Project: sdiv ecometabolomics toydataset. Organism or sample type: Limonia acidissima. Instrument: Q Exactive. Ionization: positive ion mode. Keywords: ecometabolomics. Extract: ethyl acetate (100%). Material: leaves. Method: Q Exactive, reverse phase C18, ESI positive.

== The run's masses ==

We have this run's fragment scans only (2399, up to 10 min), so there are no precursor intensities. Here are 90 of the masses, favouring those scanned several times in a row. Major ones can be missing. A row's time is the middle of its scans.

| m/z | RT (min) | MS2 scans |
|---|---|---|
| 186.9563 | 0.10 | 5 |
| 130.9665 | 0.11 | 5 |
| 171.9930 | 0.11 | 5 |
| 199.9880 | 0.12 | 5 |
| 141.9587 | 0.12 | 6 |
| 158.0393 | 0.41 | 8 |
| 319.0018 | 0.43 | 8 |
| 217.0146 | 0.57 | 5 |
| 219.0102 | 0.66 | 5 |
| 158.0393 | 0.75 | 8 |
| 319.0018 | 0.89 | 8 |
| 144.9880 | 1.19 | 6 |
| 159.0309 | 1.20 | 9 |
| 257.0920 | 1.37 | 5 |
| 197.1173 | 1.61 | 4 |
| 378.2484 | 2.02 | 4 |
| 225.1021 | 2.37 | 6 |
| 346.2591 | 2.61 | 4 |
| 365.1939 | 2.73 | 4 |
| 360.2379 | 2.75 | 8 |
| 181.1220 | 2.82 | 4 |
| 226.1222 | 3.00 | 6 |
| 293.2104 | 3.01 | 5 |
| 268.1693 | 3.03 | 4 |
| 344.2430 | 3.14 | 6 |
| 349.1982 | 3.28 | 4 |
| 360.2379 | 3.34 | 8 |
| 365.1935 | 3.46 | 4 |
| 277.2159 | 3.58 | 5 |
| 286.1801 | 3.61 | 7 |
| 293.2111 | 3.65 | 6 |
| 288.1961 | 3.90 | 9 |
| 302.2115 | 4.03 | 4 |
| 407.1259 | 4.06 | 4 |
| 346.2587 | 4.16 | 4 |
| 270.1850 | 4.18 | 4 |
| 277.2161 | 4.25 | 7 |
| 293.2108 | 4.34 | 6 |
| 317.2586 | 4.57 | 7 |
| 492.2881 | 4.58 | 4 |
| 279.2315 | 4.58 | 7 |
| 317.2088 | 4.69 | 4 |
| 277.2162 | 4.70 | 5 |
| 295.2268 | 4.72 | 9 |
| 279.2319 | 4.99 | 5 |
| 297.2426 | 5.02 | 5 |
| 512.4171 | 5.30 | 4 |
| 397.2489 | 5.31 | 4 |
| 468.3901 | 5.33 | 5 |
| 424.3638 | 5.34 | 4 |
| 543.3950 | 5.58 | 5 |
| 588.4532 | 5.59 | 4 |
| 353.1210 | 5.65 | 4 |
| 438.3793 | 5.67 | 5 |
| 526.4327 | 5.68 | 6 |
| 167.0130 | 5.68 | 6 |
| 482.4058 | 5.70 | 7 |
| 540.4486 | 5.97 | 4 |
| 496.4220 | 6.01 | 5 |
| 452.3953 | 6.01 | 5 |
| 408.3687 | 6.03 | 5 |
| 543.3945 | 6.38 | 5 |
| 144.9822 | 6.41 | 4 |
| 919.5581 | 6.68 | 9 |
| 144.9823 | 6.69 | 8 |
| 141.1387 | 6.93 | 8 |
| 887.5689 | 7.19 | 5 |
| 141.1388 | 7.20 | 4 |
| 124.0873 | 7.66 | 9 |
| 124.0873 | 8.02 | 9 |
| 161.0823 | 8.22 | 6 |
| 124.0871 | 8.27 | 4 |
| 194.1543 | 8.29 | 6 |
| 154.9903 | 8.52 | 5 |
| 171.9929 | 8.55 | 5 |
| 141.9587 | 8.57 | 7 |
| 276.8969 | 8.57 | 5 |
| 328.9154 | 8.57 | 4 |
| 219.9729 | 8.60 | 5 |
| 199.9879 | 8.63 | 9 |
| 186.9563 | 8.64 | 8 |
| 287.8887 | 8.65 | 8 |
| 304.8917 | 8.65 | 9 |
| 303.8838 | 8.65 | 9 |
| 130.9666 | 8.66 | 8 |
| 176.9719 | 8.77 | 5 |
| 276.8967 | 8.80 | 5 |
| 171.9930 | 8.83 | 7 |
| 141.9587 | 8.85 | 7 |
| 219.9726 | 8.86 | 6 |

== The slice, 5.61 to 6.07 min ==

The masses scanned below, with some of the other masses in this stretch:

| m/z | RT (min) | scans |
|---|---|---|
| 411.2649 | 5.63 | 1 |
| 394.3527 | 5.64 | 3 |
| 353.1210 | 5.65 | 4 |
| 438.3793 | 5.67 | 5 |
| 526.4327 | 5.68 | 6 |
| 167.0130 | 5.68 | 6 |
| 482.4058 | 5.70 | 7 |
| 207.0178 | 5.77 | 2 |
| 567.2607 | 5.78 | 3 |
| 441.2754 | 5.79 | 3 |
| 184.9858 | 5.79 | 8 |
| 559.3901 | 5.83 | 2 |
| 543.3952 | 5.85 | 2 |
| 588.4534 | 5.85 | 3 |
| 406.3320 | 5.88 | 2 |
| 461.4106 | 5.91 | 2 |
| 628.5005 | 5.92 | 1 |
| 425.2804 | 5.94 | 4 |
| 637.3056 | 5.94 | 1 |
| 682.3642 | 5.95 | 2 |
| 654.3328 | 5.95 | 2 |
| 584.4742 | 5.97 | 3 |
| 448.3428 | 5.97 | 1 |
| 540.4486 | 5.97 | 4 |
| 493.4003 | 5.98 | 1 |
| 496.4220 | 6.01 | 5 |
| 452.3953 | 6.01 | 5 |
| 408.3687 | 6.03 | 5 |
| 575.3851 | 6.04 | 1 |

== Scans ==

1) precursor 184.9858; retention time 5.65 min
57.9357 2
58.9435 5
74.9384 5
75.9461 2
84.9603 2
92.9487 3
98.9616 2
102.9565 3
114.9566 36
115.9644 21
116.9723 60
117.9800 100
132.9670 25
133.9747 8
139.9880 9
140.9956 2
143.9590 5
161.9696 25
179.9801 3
Reads as inorganic or metal-containing ion. (p = 0.80)

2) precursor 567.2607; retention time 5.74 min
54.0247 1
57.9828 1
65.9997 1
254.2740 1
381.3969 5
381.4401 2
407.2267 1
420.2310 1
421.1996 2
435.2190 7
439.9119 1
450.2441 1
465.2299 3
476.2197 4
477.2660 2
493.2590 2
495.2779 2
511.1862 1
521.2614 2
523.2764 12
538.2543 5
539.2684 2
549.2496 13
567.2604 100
Likely formula C33H34N4O5 ([M+H]+, ion C33H35N4O5+). (p = 0.95). Likely class: Tetrapyrroles and derivatives.
Possible structures for C33H34N4O5 [M+H]+ (probability):
0.08 C=Cc1c2[nH]c(c1C)C=C1NC(=C3c4[nH]c(c(C)c4C(=O)C3C(=O)O)C=c3[nH]c(c(C)c3C)=C2)C(CCC(=O)O)C1C
0.04 C=CC1=c2cc(C)c([nH]2)=Cc2[nH]c(c(CCC(=O)O)c2C)C=c2[nH]c(c(C)c2CCC(=O)O)=C(C=O)c2cc(C)c1[nH]2
0.88 something else
Annotated peaks:
407.2267 C29H29NO+•
435.2190 C28H27N4O+
450.2441 C31H32NO2+
465.2299 C29H29N4O2+
476.2197 C27H30N3O5+ loss of C6H5N
477.2660 C31H33N4O+ loss of C2H2O4
493.2590 C31H33N4O2+ loss of C2H2O3
495.2779 C31H35N4O2+ loss of C2O3
539.2684 C32H35N4O4+ loss of CO
549.2496 C33H33N4O4+ loss of H2O
567.2604 C33H35N4O5+ (precursor)

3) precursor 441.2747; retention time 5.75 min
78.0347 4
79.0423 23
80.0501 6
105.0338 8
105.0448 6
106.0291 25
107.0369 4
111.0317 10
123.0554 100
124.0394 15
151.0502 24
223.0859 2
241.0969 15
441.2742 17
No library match. Ranked ion formulas (unconfirmed): C26H37N2O4+, score 0.45. Fragments with one fitting formula: 105.0448 C6H5N2+, 80.0501 C5H6N+.

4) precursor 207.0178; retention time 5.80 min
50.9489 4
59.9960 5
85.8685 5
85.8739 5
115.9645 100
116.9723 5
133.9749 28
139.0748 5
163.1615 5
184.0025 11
Reads as inorganic or metal-containing ion. (p = 0.80)

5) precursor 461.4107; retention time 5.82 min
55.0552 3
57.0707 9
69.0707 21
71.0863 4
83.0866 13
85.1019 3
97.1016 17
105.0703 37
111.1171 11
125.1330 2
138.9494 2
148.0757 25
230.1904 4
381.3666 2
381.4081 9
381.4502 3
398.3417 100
Ion formula probably C29H53N2O2+. (p = 0.53).
Annotated peaks:
57.0707 C4H9+
69.0707 C5H9+
71.0863 C5H11+
83.0866 C6H11+
97.1016 C7H13+
105.0703 C8H9+
111.1171 C8H15+
148.0757 C9H10NO+
398.3417 C27H44NO+

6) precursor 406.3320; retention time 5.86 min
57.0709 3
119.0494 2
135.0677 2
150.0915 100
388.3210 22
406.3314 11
Likely formula C25H43NO3 ([M+H]+, ion C25H44NO3+). (p = 0.93).
Possible structures for C25H43NO3 [M+H]+ (probability):
0.21 2-(benzylideneamino)octadecane-1,3,4-triol, CCCCCCCCCCCCCCC(O)C(O)C(CO)N=Cc1ccccc1
0.05 N-[(1S,2S)-1,3-dihydroxy-1-phenylpropan-2-yl]hexadecanamide, CCCCCCCCCCCCCCCC(=O)NC(CO)C(O)c1ccccc1
0.04 4-(hydroxymethyl)-2-phenyl-6-tetradecyl-1,3-oxazinan-5-ol, CCCCCCCCCCCCCCC1OC(c2ccccc2)NC(CO)C1O
0.70 something else
Annotated peaks:
150.0915 C9H12NO+
388.3210 C25H42NO2+ loss of H2O
406.3314 C25H44NO3+ (precursor)

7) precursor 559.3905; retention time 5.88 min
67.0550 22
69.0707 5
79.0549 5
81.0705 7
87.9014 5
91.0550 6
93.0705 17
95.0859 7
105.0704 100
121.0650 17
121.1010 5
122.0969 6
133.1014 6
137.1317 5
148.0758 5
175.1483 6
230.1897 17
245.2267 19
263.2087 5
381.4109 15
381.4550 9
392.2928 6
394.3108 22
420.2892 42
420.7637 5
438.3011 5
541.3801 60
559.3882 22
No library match. Ranked ion formulas (unconfirmed): C36H51N2O3+, score 0.72. Under C36H51N2O3+: peaks explained: 541.3801 C36H49N2O2+, 438.3011 C28H40NO3+, 420.2892 C28H38NO2+, 394.3108 C27H40NO+, 245.2267 C18H29+, 230.1897 C16H24N+, 175.1483 C13H19+, 148.0758 C9H10NO+, 133.1014 C10H13+, 122.0969 C8H12N+, 121.1010 C9H13+, 121.0650 C8H9O+, 105.0704 C8H9+, 95.0859 C7H11+, 93.0705 C7H9+, 91.0550 C7H7+, 81.0705 C6H9+, 79.0549 C6H7+, 69.0707 C5H9+, 67.0550 C5H7+. Losses from the precursor: H2O to 541.3801.

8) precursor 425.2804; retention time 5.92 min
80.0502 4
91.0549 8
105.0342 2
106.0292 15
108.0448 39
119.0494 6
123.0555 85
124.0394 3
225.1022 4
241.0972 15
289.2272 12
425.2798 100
Ion formula probably C26H37N2O3+. (p = 0.58).
Annotated peaks:
80.0502 C5H6N+
91.0549 C7H7+
106.0292 C6H4NO+
108.0448 C6H6NO+
119.0494 C8H7O+
123.0555 C6H7N2O+
225.1022 C14H13N2O+
241.0972 C14H13N2O2+
289.2272 C18H29N2O+
425.2798 C26H37N2O3+ (precursor)

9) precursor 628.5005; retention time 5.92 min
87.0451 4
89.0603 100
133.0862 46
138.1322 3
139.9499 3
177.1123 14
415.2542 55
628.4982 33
[M+NH4]+ of C32H66O10; a weak lead is CCCCCCCCCCCCCCOCCOCCOCCOCCOCCOCCOCCOCCOCCO or something close to it. (p = 0.66). Likely class: Organooxygen compounds.
Annotated peaks:
87.0451 C4H7O2+
89.0603 C4H9O2+
133.0862 C6H13O3+
177.1123 C8H17O4+
415.2542 C18H39O10+
628.4982 C32H70NO10+ (precursor)

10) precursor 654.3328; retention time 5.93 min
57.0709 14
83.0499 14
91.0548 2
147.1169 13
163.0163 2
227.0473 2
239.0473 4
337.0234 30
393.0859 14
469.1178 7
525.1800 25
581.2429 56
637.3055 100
[M+NH4]+ of C33H50O8P2; best candidate, uncertain: CC(C)(C)c1ccc(OP2(=O)OCC3(CO2)COP(=O)(Oc2ccc(C(C)(C)C)cc2C(C)(C)C)OC3)c(C(C)(C)C)c1. (p = 0.66). Likely class: Organic phosphoric acids and derivatives.
Possible structures for C33H50O8P2 [M+NH4]+ (probability):
0.66 CC(C)(C)c1ccc(OP2(=O)OCC3(CO2)COP(=O)(Oc2ccc(C(C)(C)C)cc2C(C)(C)C)OC3)c(C(C)(C)C)c1
0.34 something else
Annotated peaks:
57.0709 C4H9+
83.0499 C5H7O+
147.1169 C11H15+
239.0473 C11H12O4P+
337.0234 C11H15O8P2+
393.0859 C15H23O8P2+
469.1178 C21H27O8P2+
525.1800 C25H35O8P2+
581.2429 C29H43O8P2+ loss of C4H11N
637.3055 C33H51O8P2+ loss of NH3

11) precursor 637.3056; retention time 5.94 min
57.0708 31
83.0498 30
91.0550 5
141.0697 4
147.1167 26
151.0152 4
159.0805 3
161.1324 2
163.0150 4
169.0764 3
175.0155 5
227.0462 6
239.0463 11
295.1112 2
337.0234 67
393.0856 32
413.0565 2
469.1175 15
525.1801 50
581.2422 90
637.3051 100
Appears at about the same time as scan 10, and the two masses fit one molecule, C33H50O8P2, as [M+NH4]+ there and [M+H]+ here. The ion is then C33H51O8P2+.
Annotated peaks:
57.0708 C4H9+
83.0498 C5H7O+
91.0550 C7H7+
141.0697 C11H9+
147.1167 C11H15+
151.0152 C4H8O4P+
163.0150 C5H8O4P+
175.0155 C6H8O4P+
227.0462 C10H12O4P+
337.0234 C11H15O8P2+
393.0856 C15H23O8P2+
469.1175 C21H27O8P2+
525.1801 C25H35O8P2+
581.2422 C29H43O8P2+ loss of C4H8
637.3051 C33H51O8P2+ (precursor)

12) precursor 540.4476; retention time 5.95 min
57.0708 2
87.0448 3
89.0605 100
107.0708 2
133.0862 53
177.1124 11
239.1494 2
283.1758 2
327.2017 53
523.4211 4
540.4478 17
[M+NH4]+ of C28H58O8; a weak lead is CCCCCCCCCCCCCCOCCOCCOCCOCCOCCOCCOCCO or something close to it. (p = 0.61). Likely class: Organooxygen compounds.
Annotated peaks:
327.2017 C14H31O8+
523.4211 C28H59O8+ loss of NH3
540.4478 C28H62NO8+ (precursor)

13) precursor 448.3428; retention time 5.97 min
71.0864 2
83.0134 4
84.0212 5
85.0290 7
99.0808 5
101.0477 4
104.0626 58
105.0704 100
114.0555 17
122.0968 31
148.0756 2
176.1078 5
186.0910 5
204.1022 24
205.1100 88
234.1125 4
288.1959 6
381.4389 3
Ion formula probably C27H46NO4+. (p = 0.58).
Annotated peaks:
85.0290 C4H5O2+
99.0808 C6H11O+
104.0626 C8H8+•
105.0704 C8H9+
114.0555 C5H8NO2+
122.0968 C8H12N+
176.1078 C11H14NO+
186.0910 C12H12NO+
204.1022 C12H14NO2+
205.1100 C12H15NO2+•
234.1125 C13H16NO3+
288.1959 C18H26NO2+

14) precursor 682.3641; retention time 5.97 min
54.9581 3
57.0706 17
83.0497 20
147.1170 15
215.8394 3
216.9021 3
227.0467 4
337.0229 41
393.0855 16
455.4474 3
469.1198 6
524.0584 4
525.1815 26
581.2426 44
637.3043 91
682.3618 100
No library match. Ranked ion formulas (unconfirmed): C35H58NO8P2+, score 0.09. Fragments with one fitting formula: 147.1170 C11H15+, 83.0497 C5H7O+, 57.0706 C4H9+.

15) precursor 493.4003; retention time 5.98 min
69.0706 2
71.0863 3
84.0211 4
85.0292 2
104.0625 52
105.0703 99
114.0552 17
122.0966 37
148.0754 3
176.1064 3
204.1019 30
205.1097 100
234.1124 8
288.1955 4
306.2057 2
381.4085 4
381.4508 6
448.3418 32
Ion formula probably C29H53N2O4+. (p = 0.55).
Annotated peaks:
104.0625 C8H8+•
105.0703 C8H9+
114.0552 C5H8NO2+
122.0966 C8H12N+
204.1019 C12H14NO2+
205.1097 C12H15NO2+•
234.1124 C13H16NO3+
448.3418 C27H46NO4+ loss of C2H7N

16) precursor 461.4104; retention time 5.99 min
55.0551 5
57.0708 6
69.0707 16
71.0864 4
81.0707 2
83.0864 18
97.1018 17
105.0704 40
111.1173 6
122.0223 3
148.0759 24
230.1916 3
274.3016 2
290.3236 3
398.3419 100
Ion formula probably C29H53N2O2+. (p = 0.53).
Annotated peaks:
55.0551 C4H7+
57.0708 C4H9+
69.0707 C5H9+
83.0864 C6H11+
97.1018 C7H13+
105.0704 C8H9+
111.1173 C8H15+
148.0759 C9H10NO+
398.3419 C27H44NO+

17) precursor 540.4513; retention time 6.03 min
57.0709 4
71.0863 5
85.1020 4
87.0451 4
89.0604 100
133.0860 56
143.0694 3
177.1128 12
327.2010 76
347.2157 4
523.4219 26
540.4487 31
[M+NH4]+ of C28H58O8; a weak lead is CCCCCCCCCCCCCCOCCOCCOCCOCCOCCOCCOCCO or something close to it. (p = 0.61). Likely class: Organooxygen compounds.
Annotated peaks:
71.0863 C5H11+
85.1020 C6H13+
87.0451 C4H7O2+
327.2010 C14H31O8+
523.4219 C28H59O8+ loss of NH3
540.4487 C28H62NO8+ (precursor)

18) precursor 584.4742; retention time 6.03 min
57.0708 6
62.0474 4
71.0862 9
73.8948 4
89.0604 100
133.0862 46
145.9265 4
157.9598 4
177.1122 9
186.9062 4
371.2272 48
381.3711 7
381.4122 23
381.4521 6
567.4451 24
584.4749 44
[M+NH4]+ of C30H62O9; a weak lead is CCCCCCCCCCCCCCOCCOCCOCCOCCOCCOCCOCCOCCO or something close to it. (p = 0.70). Likely class: Organooxygen compounds.
Annotated peaks:
57.0708 C4H9+
71.0862 C5H11+
89.0604 C4H9O2+
133.0862 C6H13O3+
177.1122 C8H17O4+
371.2272 C16H35O9+
567.4451 C30H63O9+ loss of NH3
584.4749 C30H66NO9+ (precursor)

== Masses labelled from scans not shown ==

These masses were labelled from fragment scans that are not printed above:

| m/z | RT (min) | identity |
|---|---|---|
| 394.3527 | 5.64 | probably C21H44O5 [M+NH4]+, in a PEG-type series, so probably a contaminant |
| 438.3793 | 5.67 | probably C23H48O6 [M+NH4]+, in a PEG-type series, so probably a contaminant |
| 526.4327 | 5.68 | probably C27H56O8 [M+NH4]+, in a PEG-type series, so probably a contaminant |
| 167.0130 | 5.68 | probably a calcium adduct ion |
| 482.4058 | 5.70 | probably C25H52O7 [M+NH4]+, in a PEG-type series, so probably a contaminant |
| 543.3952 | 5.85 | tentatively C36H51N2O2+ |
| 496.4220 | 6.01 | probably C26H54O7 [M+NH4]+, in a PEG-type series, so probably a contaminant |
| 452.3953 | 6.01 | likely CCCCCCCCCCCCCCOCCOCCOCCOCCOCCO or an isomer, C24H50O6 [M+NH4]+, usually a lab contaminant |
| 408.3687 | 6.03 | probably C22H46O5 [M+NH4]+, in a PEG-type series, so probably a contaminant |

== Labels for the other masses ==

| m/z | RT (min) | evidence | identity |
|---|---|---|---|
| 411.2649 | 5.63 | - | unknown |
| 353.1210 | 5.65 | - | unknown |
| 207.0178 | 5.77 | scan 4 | probably an inorganic or metal-containing ion |
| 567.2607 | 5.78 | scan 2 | probably C33H34N4O5 [M+H]+ |
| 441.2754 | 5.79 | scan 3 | unknown |
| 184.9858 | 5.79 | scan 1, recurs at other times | probably an inorganic or metal-containing ion (perhaps background, or a peak's tail) |
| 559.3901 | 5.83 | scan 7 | unknown |
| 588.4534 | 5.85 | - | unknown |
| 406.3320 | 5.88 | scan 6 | probably C25H43NO3 [M+H]+ |
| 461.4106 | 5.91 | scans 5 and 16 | tentatively C29H53N2O2+ |
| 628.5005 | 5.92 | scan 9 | tentatively CCCCCCCCCCCCCCOCCOCCOCCOCCOCCOCCOCCOCCOCCO or an isomer, C32H66O10 [M+NH4]+, usually a lab contaminant |
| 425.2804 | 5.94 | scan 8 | tentatively C26H37N2O3+ |
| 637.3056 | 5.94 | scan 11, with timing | probably [M+H]+ of the molecule that gives 654.3328 (C33H50O8P2), usually a lab contaminant |
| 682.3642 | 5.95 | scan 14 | unknown |
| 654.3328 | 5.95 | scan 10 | tentatively CC(C)(C)c1ccc(OP2(=O)OCC3(CO2)COP(=O)(Oc2ccc(C(C)(C)C)cc2C(C)(C)C)OC3)c(C(C)(C)C)c1, C33H50O8P2 [M+NH4]+, usually a lab contaminant |
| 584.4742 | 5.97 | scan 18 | tentatively CCCCCCCCCCCCCCOCCOCCOCCOCCOCCOCCOCCOCCO or an isomer, C30H62O9 [M+NH4]+, usually a lab contaminant |
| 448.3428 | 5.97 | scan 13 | tentatively C27H46NO4+ |
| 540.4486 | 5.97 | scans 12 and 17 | tentatively CCCCCCCCCCCCCCOCCOCCOCCOCCOCCOCCOCCO or an isomer, C28H58O8 [M+NH4]+, usually a lab contaminant |
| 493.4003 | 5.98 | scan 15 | tentatively C29H53N2O4+ |
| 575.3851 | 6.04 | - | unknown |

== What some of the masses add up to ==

- At 5.95 min, 2 masses probably come from one molecule, tentatively CC(C)(C)c1ccc(OP2(=O)OCC3(CO2)COP(=O)(Oc2ccc(C(C)(C)C)cc2C(C)(C)C)OC3)c(C(C)(C)C)c1 (C33H50O8P2), usually a lab contaminant: 654.3328 [M+NH4]+ and 637.3056 [M+H]+.